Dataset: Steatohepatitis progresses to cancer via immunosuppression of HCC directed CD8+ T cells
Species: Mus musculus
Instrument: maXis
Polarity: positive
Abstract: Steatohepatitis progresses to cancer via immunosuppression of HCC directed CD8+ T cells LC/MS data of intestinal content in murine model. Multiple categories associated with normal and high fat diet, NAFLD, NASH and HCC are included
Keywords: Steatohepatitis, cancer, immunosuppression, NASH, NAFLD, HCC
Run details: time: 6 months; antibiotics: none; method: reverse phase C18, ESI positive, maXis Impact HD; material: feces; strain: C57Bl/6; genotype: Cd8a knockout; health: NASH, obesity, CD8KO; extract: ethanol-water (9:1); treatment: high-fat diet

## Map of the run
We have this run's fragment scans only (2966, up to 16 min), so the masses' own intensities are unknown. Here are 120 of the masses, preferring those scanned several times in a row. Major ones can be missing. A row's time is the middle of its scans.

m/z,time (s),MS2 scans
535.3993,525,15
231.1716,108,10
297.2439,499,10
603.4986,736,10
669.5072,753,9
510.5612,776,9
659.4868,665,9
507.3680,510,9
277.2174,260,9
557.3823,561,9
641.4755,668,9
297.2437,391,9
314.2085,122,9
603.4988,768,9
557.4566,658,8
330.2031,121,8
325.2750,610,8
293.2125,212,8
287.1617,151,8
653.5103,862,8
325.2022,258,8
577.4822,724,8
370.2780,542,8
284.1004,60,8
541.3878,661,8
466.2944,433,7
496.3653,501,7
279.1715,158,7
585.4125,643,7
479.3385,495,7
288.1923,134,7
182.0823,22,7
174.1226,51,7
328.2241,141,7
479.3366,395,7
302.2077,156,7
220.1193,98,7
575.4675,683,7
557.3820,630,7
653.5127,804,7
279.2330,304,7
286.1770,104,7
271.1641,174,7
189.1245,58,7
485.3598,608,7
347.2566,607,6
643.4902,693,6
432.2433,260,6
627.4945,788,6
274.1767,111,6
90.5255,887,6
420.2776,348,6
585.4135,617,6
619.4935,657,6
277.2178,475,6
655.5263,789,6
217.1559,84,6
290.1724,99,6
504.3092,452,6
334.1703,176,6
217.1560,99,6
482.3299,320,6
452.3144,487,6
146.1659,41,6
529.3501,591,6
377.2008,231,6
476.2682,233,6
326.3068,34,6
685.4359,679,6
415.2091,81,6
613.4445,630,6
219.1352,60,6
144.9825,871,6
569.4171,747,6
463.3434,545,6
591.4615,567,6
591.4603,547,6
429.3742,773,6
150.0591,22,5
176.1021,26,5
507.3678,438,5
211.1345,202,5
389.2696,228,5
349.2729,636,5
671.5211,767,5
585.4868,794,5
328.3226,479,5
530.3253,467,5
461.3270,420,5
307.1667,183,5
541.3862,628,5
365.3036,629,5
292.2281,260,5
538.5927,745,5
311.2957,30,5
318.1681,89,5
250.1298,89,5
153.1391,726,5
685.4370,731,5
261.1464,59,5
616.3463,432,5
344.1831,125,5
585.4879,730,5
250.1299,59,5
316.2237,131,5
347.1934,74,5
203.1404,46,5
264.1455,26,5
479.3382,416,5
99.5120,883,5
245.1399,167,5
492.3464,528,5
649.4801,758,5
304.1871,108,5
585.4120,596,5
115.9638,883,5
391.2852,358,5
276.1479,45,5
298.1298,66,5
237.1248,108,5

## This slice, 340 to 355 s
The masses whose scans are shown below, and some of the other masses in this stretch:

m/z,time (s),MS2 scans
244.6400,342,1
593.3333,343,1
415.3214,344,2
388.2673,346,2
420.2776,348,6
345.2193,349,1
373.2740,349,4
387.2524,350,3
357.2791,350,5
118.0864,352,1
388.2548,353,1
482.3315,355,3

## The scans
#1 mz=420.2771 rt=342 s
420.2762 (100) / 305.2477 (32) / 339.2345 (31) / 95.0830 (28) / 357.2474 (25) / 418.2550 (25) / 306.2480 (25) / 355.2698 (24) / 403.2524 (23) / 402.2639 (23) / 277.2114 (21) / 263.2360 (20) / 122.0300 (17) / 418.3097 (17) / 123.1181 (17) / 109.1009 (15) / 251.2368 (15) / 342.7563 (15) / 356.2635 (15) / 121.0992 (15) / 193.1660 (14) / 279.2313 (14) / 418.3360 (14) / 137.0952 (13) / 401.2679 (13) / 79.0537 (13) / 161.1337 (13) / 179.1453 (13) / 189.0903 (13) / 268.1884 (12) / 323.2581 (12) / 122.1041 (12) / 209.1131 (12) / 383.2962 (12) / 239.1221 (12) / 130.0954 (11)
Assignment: C21H42NO5S+; most likely C21H41NO5S as [M+H]+. No structure assigned. A better scan would help confirm this. Estimated probability 0.90.
Assigned peaks:
  420.2762 C21H42NO5S+ precursor
  403.2524 C21H39O5S+ (loss of NH3)
  402.2639 C21H40NO4S+ (loss of H2O)
  357.2474 C20H37O3S+ (loss of CH5NO2)
  356.2635 C20H38NO2S+ (loss of CH2O2 + H2O)
  339.2345 C20H35O2S+
  323.2581 C20H35O3+
  306.2480 C16H36NO2S+
  279.2313 C18H31O2+
  268.1884 C15H26NO3+
  263.2360 C18H31O+
  251.2368 C17H31O+
  189.0903 C12H13O2+
  161.1337 C12H17+
  137.0952 C9H13O+
  123.1181 C9H15+
  109.1009 C8H13+
  79.0537 C6H7+

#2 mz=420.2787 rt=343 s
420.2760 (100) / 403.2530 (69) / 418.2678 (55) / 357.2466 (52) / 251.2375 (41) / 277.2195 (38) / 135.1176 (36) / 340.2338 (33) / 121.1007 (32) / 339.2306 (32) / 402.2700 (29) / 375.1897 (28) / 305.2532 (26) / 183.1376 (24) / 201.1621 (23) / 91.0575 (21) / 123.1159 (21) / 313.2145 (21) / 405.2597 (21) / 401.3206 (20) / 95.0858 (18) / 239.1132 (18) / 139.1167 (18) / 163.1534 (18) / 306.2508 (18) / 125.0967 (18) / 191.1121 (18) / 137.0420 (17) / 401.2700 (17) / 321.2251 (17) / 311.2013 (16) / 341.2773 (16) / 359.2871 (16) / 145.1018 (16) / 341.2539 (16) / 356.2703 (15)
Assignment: C21H42NO5S+; most likely C21H41NO5S as [M+H]+. No structure assigned. A better scan would help confirm this. Estimated probability 0.89.
Assigned peaks:
  420.2760 C21H42NO5S+ precursor
  403.2530 C21H39O5S+ (loss of NH3)
  402.2700 C21H40NO4S+ (loss of H2O)
  357.2466 C20H37O3S+ (loss of CH5NO2)
  341.2539 C20H37O2S+ (loss of CH5NO3)
  340.2338 C19H34NO2S+
  321.2251 C20H33OS+
  311.2013 C18H31O2S+
  305.2532 C17H37O2S+
  277.2195 C15H33O2S+
  251.2375 C17H31O+
  201.1621 C15H21+
  183.1376 C11H19O2+
  145.1018 C11H13+
  137.0420 C8H9S+
  135.1176 C10H15+
  125.0967 C8H13O+
  123.1159 C9H15+
  121.1007 C9H13+
  95.0858 C7H11+
  91.0575 C4H11S+

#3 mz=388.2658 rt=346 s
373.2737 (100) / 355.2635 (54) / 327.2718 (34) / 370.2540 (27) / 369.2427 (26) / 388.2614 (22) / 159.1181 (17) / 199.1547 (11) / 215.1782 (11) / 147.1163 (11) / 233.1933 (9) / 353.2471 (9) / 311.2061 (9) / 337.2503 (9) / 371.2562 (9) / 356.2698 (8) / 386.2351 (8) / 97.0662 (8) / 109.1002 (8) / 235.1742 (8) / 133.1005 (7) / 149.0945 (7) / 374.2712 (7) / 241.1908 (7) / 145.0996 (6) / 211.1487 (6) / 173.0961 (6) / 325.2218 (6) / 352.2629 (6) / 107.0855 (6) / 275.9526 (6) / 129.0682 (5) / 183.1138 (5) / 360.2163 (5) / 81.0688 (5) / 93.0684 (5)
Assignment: Neutral losses: H2O to 370.2540. Low-mass fragments fit 97.0662 C6H9O+.

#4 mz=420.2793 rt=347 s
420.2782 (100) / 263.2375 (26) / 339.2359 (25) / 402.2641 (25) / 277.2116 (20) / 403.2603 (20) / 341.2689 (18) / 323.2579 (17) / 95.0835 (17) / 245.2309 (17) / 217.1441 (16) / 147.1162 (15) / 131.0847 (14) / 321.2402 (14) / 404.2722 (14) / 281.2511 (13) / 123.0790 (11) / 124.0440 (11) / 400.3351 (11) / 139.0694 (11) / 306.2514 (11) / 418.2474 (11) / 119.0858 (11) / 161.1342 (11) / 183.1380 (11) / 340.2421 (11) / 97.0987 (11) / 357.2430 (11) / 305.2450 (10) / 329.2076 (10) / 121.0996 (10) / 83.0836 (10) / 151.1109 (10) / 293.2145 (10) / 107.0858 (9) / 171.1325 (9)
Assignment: Best ion formula, uncertain: C24H38NO5+. A better scan would help confirm this.

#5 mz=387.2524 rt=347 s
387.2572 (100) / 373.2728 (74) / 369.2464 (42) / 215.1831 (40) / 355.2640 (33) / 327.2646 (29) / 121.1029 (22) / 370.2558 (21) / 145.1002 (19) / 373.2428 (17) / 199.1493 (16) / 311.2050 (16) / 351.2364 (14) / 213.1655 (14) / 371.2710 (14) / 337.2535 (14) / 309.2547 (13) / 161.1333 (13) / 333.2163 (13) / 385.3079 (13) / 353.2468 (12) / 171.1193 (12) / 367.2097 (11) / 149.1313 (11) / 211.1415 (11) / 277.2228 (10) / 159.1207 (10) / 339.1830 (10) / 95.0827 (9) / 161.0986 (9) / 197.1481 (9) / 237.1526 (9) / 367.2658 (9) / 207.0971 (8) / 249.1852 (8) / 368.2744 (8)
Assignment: Composition C24H35O4+; not identified further. A better scan would help confirm this.

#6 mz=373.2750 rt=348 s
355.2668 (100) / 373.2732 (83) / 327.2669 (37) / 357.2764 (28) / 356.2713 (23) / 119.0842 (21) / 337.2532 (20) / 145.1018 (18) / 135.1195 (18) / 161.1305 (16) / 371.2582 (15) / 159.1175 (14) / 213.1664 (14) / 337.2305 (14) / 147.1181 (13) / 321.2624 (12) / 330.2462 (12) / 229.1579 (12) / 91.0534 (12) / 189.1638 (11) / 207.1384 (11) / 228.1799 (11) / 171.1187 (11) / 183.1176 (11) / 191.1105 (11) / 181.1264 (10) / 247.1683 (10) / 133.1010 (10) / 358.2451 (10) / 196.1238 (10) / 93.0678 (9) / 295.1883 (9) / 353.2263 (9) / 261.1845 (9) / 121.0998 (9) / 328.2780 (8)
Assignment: Composition C24H37O3+; not identified further. Estimated probability 1.00.
Assigned peaks:
  373.2732 C24H37O3+ precursor
  355.2668 C24H35O2+ (loss of H2O)
  337.2532 C24H33O+ (loss of 2 H2O)
  327.2669 C23H35O+ (loss of CH2O2)
  261.1845 C17H25O2+
  247.1683 C16H23O2+
  229.1579 C16H21O+
  207.1384 C13H19O2+
  189.1638 C14H21+
  183.1176 C14H15+
  159.1175 C12H15+
  147.1181 C11H15+
  145.1018 C11H13+
  133.1010 C10H13+
  121.0998 C9H13+
  119.0842 C9H11+
  91.0534 C7H7+

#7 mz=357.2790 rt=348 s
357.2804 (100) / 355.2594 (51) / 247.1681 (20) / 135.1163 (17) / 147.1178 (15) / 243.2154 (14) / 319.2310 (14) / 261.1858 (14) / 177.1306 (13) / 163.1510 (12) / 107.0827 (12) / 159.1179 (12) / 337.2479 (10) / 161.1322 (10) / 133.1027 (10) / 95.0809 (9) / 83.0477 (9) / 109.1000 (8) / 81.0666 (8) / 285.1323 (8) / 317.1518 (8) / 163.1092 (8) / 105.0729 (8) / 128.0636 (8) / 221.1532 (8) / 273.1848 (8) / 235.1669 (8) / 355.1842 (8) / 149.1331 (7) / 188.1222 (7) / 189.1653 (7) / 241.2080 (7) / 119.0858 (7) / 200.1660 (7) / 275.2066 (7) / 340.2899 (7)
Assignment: Composition C24H37O2+; not identified further.

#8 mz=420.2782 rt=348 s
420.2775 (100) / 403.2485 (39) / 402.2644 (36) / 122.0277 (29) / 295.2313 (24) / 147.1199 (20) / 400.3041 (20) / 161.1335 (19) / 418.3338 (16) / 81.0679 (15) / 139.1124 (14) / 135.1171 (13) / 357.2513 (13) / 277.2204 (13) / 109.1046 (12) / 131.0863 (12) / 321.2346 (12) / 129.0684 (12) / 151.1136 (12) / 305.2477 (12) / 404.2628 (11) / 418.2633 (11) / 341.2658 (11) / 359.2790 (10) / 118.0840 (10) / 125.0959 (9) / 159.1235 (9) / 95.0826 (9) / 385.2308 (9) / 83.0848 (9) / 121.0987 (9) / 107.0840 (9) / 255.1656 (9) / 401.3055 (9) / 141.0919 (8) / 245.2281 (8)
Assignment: Best ion formula, uncertain: C24H38NO5+. A better scan would help confirm this. Estimated probability 0.76.
Assigned peaks:
  420.2775 C24H38NO5+ precursor
  403.2485 C24H35O5+ (loss of NH3)
  402.2644 C24H36NO4+ (loss of H2O)
  305.2477 C20H33O2+
  245.2281 C18H29+
  161.1335 C12H17+
  141.0919 C8H13O2+
  139.1124 C9H15O+
  135.1171 C10H15+
  131.0863 C10H11+
  129.0684 C10H9+
  125.0959 C8H13O+
  107.0840 C8H11+
  83.0848 C6H11+

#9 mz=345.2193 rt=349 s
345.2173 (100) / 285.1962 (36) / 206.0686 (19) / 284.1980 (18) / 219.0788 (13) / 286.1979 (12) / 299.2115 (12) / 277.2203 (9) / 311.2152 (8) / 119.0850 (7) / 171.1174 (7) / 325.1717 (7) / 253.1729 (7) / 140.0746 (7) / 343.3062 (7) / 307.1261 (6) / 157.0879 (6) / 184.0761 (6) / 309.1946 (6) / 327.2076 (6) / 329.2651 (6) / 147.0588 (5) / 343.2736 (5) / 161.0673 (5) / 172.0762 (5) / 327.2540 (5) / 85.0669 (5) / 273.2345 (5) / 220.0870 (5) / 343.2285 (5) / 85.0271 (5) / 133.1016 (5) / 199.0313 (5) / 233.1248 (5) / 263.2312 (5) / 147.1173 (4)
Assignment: C20H29N2O3+; most likely C20H28N2O3 as [M+H]+. No structure assigned. A better scan would help confirm this. Estimated probability 0.79.
Assigned peaks:
  345.2173 C20H29N2O3+ precursor
  327.2076 C20H27N2O2+ (loss of H2O)
  309.1946 C20H25N2O+ (loss of 2 H2O)
  299.2115 C19H27N2O+ (loss of CH2O2)
  285.1962 C18H25N2O+ (loss of C2H4O2)
  284.1980 C19H26NO+ (loss of CH3NO2)
  273.2345 C18H29N2+ (loss of C2O3)
  184.0761 C12H10NO+
  172.0762 C11H10NO+
  171.1174 C13H15+
  147.1173 C11H15+
  133.1016 C10H13+
  119.0850 C9H11+
  85.0271 C4H5O2+

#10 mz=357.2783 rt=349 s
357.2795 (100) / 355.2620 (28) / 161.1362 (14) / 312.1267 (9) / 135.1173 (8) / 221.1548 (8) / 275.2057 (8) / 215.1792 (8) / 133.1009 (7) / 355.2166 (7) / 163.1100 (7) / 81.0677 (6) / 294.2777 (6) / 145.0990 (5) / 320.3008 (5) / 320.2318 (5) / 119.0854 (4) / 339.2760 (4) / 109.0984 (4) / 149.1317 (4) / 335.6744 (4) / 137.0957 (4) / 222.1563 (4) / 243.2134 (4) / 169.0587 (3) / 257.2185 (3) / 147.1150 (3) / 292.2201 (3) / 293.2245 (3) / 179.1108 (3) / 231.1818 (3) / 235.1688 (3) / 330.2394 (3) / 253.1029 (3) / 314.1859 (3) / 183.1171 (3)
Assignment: Best ion formula, uncertain: C24H37O2+.

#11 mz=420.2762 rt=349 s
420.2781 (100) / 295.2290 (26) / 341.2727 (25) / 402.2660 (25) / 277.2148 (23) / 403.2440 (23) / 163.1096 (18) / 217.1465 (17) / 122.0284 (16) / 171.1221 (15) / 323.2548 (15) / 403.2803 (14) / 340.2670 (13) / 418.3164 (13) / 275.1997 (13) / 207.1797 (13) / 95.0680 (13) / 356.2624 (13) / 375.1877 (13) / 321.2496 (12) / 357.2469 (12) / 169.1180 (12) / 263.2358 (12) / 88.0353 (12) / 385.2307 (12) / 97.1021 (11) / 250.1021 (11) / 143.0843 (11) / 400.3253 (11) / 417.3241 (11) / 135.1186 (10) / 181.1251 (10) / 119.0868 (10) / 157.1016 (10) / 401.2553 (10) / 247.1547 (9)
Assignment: Best ion formula, uncertain: C24H38NO5+. A better scan would help confirm this. Estimated probability 0.78.
Assigned peaks:
  420.2781 C24H38NO5+ precursor
  403.2440 C24H35O5+ (loss of NH3)
  402.2660 C24H36NO4+ (loss of H2O)
  340.2670 C23H34NO+ (loss of CH4O4)
  323.2548 C20H35O3+ (loss of C4H3NO2)
  277.2148 C18H29O2+
  275.1997 C18H27O2+
  263.2358 C18H31O+
  247.1547 C12H23O5+
  157.1016 C12H13+
  143.0843 C11H11+
  119.0868 C9H11+
  97.1021 C7H13+

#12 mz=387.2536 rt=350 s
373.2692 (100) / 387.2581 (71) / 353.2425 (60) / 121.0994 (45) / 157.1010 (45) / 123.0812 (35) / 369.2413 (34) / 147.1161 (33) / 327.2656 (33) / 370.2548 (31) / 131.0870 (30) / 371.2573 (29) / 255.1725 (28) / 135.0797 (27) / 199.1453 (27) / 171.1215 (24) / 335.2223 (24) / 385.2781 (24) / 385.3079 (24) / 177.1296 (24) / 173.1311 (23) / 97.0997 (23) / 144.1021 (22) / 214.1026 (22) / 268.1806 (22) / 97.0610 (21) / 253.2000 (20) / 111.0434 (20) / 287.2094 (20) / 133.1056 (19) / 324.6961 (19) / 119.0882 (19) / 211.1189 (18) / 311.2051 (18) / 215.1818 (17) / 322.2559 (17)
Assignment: Neutral losses: H2O to 369.2413. Low-mass fragments fit 97.0997 C7H13+.

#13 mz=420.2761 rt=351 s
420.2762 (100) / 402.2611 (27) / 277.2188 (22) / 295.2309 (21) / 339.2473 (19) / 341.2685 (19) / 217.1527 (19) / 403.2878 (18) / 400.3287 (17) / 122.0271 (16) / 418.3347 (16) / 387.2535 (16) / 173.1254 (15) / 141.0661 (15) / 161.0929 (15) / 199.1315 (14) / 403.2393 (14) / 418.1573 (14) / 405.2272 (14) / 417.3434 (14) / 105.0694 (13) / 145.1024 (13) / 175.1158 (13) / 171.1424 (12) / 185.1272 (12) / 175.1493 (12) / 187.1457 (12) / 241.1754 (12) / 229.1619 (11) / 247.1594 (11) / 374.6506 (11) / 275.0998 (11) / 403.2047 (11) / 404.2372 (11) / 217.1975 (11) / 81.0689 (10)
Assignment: Best ion formula, uncertain: C24H38NO5+. A better scan would help confirm this.

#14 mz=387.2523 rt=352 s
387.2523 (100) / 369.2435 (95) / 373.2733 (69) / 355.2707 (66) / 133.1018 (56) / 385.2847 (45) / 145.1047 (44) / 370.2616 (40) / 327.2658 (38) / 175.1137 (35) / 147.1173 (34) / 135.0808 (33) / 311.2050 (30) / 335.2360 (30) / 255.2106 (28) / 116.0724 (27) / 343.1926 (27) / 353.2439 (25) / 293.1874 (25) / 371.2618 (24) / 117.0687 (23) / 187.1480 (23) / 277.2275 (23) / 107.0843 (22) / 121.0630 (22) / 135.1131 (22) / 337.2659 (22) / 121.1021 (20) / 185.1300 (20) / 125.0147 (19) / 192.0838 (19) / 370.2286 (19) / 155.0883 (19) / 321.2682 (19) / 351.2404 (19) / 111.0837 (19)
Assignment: [M+H]+ of C24H34O4; best candidate, uncertain: Bufalin, CC12CCC(O)CC1CCC1C2CCC2(C)C(c3ccc(=O)oc3)CCC12O.

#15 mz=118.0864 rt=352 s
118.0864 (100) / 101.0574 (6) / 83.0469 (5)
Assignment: Composition C5H12NO2+; not identified further. A better scan would help confirm this.

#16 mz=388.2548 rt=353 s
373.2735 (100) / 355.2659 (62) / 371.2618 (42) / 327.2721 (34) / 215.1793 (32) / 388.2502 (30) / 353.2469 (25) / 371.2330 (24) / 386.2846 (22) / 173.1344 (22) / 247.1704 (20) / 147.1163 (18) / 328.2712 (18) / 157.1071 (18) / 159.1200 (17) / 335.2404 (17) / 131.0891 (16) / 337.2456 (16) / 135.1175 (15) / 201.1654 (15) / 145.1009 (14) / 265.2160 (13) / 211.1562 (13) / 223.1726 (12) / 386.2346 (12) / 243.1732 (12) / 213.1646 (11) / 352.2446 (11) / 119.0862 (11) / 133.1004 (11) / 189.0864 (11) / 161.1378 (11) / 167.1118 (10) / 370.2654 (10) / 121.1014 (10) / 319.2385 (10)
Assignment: Best ion formula, uncertain: C24H35O4+. The selected precursor is its M+1 isotope peak.

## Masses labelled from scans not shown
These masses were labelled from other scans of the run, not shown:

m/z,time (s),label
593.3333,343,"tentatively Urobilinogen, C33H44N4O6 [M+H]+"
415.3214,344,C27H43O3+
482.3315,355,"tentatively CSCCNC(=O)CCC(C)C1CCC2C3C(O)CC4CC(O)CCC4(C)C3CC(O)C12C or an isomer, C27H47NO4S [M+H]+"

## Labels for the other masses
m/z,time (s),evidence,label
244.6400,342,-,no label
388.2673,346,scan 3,no label
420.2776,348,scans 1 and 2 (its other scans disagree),probably C21H41NO5S [M+H]+
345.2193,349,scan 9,probably C20H28N2O3 [M+H]+
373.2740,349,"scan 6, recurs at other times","C24H37O3+ (perhaps background, or a peak's tail)"
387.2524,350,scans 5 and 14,"tentatively Bufalin, C24H34O4 [M+H]+"
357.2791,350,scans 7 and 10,probably C24H37O2+
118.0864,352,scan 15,probably C5H12NO2+
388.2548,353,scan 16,perhaps an isotope peak of C24H35O4+